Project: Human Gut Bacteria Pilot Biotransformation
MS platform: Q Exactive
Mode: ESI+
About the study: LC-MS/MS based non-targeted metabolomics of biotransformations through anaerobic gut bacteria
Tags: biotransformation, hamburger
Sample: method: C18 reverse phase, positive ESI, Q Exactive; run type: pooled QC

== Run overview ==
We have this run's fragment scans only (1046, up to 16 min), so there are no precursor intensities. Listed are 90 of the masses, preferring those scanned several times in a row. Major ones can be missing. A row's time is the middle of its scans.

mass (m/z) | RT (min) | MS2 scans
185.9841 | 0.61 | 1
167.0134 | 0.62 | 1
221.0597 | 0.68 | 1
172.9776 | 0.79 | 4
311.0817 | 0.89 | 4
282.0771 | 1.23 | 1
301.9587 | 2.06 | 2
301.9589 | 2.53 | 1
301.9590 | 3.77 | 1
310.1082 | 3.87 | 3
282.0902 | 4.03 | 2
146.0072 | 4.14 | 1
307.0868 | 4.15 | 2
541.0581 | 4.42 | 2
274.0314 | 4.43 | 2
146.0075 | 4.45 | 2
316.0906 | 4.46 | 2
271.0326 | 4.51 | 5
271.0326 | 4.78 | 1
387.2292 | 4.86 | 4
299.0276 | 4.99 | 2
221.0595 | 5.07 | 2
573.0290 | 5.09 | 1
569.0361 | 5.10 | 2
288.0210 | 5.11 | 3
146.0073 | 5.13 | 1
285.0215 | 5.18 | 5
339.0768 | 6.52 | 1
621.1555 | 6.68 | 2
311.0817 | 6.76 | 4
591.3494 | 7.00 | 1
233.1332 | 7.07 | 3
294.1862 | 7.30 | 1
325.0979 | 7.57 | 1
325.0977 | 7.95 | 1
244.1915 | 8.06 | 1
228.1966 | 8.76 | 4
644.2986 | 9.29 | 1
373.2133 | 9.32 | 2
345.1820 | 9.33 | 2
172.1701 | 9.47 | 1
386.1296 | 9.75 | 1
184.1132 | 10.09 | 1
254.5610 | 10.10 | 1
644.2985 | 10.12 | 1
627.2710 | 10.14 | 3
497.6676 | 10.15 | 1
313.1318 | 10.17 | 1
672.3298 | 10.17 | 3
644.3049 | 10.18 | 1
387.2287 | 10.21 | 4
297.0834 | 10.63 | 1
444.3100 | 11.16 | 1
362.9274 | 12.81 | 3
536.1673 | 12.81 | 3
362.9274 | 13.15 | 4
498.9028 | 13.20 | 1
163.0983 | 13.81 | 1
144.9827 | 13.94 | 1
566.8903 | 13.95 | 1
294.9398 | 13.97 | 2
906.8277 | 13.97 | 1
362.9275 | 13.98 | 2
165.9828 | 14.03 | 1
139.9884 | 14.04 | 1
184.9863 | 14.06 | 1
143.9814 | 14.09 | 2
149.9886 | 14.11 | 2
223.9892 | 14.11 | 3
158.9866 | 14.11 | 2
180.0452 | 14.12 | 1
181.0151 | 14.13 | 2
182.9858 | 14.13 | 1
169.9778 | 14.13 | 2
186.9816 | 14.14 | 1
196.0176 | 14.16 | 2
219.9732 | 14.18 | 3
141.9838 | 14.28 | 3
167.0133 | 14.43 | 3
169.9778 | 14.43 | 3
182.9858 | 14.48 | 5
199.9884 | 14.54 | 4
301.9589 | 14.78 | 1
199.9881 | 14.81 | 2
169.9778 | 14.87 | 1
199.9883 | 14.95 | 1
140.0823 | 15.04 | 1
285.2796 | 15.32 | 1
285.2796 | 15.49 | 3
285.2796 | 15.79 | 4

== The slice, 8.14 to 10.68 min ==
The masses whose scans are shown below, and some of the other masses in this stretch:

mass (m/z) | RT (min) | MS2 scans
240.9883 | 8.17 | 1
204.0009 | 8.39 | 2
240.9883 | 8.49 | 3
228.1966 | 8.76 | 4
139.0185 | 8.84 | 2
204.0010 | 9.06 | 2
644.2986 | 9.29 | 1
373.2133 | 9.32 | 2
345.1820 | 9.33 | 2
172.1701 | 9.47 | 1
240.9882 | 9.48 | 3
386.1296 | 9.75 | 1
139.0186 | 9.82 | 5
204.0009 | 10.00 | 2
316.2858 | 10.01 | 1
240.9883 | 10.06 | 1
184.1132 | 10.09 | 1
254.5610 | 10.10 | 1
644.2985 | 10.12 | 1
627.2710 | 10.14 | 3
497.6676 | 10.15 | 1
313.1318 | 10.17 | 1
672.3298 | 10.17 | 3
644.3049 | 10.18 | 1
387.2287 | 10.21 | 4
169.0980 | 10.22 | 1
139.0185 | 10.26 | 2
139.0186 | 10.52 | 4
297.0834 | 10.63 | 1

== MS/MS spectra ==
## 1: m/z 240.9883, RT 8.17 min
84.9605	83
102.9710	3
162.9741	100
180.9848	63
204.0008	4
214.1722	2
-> Reads as inorganic or metal-containing ion.

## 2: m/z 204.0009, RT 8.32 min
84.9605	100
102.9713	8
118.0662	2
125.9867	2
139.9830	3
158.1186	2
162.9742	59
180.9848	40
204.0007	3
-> Reads as inorganic or metal-containing ion.

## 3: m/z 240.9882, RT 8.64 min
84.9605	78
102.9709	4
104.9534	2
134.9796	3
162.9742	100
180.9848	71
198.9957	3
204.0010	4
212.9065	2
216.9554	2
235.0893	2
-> Reads as inorganic or metal-containing ion.

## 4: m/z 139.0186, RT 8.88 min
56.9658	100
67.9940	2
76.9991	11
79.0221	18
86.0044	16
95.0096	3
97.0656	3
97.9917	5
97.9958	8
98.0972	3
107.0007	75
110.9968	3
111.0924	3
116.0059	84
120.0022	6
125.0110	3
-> Reads as calcium adduct ion (CaC4H7N2O+). A better scan would help confirm this.

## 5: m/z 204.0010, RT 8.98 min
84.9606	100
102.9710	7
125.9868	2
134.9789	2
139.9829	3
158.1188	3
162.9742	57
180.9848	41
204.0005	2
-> Reads as inorganic or metal-containing ion.

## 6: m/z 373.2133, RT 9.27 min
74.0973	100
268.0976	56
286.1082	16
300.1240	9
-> Tentative formulas, best first: C21H29N2O4+, score 0.54. Top candidate: [M+H]+ of C21H28N2O4. If C21H29N2O4+: fragment formulas: 300.1240 C17H18NO4+, 286.1082 C16H16NO4+, 74.0973 C4H12N+.

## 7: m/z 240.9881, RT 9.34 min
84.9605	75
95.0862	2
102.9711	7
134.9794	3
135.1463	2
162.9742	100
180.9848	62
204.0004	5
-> Reads as inorganic or metal-containing ion.

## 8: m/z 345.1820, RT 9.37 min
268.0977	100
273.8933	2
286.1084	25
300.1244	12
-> Best ion formula, uncertain: C19H25N2O4+.
Ranked candidates for C19H21NO4 [M+NH4]+:
- CCCOC(=O)c1cccc(N2C(=O)C3C4CCC(C4)C3C2=O)c1, p=12%
- CC(C)OC(=O)c1cccc(N2C(=O)C3C4CCC(C4)C3C2=O)c1, p=8%
- CC(C)OC(=O)c1cc2cc3c4c(c2oc1=O)CCCN4CCC3, p=4%
- not listed, p=76%
Annotated peaks:
- 268.0977: C16H14NO3+
- 286.1084: C16H16NO4+ loss of C3H9N
- 300.1244: C17H18NO4+ loss of C2H7N

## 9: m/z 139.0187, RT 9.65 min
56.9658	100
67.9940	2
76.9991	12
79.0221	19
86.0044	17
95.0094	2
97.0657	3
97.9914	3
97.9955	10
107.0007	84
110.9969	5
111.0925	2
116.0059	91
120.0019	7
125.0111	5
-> Reads as calcium adduct ion (CaC4H7N2O+). A better scan would help confirm this.

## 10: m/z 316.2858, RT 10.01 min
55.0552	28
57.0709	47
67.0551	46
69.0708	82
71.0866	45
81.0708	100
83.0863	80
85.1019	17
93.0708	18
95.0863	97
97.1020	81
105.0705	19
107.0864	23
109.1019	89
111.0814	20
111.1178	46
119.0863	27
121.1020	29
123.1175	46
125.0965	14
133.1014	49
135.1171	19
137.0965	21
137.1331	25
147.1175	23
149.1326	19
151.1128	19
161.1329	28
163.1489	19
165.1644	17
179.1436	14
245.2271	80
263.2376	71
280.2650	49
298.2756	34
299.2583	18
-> Composition C18H38NO3+; not identified further.
Annotated peaks:
- 55.0552: C4H7+
- 57.0709: C4H9+
- 67.0551: C5H7+
- 69.0708: C5H9+
- 71.0866: C5H11+
- 81.0708: C6H9+
- 83.0863: C6H11+
- 85.1019: C6H13+
- 93.0708: C7H9+
- 95.0863: C7H11+
- 97.1020: C7H13+
- 105.0705: C8H9+
- 107.0864: C8H11+
- 109.1019: C8H13+
- 111.0814: C7H11O+
- 111.1178: C8H15+
- 119.0863: C9H11+
- 121.1020: C9H13+
- 123.1175: C9H15+
- 125.0965: C8H13O+
- 133.1014: C10H13+
- 135.1171: C10H15+
- 137.0965: C9H13O+
- 137.1331: C10H17+
- 147.1175: C11H15+
- 149.1326: C11H17+
- 151.1128: C10H15O+
- 161.1329: C12H17+
- 163.1489: C12H19+
- 165.1644: C12H21+
- 245.2271: C18H29+
- 263.2376: C18H31O+ loss of 2 H2O + NH3
- 280.2650: C18H34NO+ loss of 2 H2O
- 298.2756: C18H36NO2+ loss of H2O

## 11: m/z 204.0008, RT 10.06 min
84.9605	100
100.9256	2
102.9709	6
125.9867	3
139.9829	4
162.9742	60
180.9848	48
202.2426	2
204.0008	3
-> Reads as inorganic or metal-containing ion.

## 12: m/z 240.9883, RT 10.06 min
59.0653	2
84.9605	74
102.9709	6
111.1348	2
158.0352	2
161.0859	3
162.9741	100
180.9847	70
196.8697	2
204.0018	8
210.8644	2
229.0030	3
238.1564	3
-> Reads as inorganic or metal-containing ion.

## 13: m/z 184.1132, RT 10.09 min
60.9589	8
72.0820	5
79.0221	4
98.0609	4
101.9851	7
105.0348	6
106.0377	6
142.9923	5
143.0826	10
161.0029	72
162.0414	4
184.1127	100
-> Best ion formula, uncertain: C13H14N+. Possibly formed in the source.

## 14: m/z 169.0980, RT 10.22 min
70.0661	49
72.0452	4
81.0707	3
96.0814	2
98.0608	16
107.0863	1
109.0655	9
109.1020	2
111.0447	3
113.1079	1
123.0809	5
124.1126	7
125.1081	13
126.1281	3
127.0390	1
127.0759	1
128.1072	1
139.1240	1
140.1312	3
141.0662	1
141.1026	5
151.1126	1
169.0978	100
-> Tentatively Cyclo(-Ala-Pro), CC1N=C(O)C2CCCN2C1=O (C8H12N2O2, [M+H]+). Class: Carboxylic acids and derivatives.
Ranked candidates for C8H12N2O2 [M+H]+:
- Cyclo(-Ala-Pro), CC1N=C(O)C2CCCN2C1=O, p=58%
- not listed, p=42%
Annotated peaks:
- 70.0661: C4H8N+ loss of C4H5NO2
- 72.0452: C3H6NO+ loss of C5H7NO
- 81.0707: C6H9+ loss of C2H4N2O2
- 98.0608: C5H8NO+ loss of C3H5NO
- 109.0655: C7H9O+ loss of CH4N2O
- 111.0447: C6H7O2+ loss of C2H6N2
- 125.1081: C7H13N2+ loss of CO2
- 141.1026: C7H13N2O+ loss of CO
- 169.0978: C8H13N2O2+ precursor

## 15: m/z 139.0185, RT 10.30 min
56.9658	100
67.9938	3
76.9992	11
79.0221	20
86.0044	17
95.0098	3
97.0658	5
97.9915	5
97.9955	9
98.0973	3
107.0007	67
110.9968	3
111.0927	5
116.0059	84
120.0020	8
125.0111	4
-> Reads as calcium adduct ion (CaC4H7N2O+). A better scan would help confirm this.

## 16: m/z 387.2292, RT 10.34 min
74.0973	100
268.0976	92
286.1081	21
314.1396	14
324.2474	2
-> Ion C22H31N2O4+, likely [M+H]+ of C22H30N2O4; structure open.
Annotated peaks:
- 74.0973: C4H12N+
- 286.1081: C16H16NO4+ loss of C6H15N
- 314.1396: C18H20NO4+ loss of C4H11N

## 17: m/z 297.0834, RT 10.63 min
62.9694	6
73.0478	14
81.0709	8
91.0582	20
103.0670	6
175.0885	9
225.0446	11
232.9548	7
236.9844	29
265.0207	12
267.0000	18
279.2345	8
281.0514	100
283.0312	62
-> Reads as iron adduct ion (FeC10H25O4S+).

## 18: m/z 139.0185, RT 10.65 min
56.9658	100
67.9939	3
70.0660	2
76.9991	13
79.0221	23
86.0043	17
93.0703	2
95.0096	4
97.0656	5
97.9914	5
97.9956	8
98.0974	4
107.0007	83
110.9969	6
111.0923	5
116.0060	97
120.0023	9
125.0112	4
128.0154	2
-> Reads as calcium adduct ion (CaC4H7N2O+). A better scan would help confirm this.

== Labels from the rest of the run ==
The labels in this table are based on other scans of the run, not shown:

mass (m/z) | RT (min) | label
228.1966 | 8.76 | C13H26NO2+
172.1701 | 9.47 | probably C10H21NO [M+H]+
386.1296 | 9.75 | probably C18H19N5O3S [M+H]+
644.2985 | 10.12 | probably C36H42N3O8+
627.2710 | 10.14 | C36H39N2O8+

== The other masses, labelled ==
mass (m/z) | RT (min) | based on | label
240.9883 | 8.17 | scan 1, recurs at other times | probably an inorganic or metal-containing ion (perhaps background, or a peak's tail)
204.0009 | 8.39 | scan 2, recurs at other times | probably an inorganic or metal-containing ion (perhaps background, or a peak's tail)
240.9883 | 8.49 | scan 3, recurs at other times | probably an inorganic or metal-containing ion (perhaps background, or a peak's tail)
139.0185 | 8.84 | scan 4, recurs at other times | probably a calcium adduct ion (perhaps background, or a peak's tail)
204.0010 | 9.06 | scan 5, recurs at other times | probably an inorganic or metal-containing ion (perhaps background, or a peak's tail)
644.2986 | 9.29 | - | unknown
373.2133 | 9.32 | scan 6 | unknown
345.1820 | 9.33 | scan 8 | tentatively C19H25N2O4+
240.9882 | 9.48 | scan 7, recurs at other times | probably an inorganic or metal-containing ion (perhaps background, or a peak's tail)
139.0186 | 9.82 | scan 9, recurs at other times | probably a calcium adduct ion (perhaps background, or a peak's tail)
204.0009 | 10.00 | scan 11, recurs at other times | probably an inorganic or metal-containing ion (perhaps background, or a peak's tail)
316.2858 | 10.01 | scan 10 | C18H38NO3+
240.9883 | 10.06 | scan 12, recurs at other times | probably an inorganic or metal-containing ion (perhaps background, or a peak's tail)
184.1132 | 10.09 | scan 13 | tentatively C13H14N+
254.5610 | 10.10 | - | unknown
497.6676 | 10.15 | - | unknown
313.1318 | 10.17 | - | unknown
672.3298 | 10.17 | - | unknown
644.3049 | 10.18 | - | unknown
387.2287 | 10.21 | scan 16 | probably C22H30N2O4 [M+H]+
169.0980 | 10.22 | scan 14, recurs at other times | tentatively Cyclo(-Ala-Pro), C8H12N2O2 [M+H]+ (perhaps background, or a peak's tail)
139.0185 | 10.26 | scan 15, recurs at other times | probably a calcium adduct ion (perhaps background, or a peak's tail)
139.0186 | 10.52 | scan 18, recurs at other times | probably a calcium adduct ion (perhaps background, or a peak's tail)
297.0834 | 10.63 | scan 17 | probably an iron adduct ion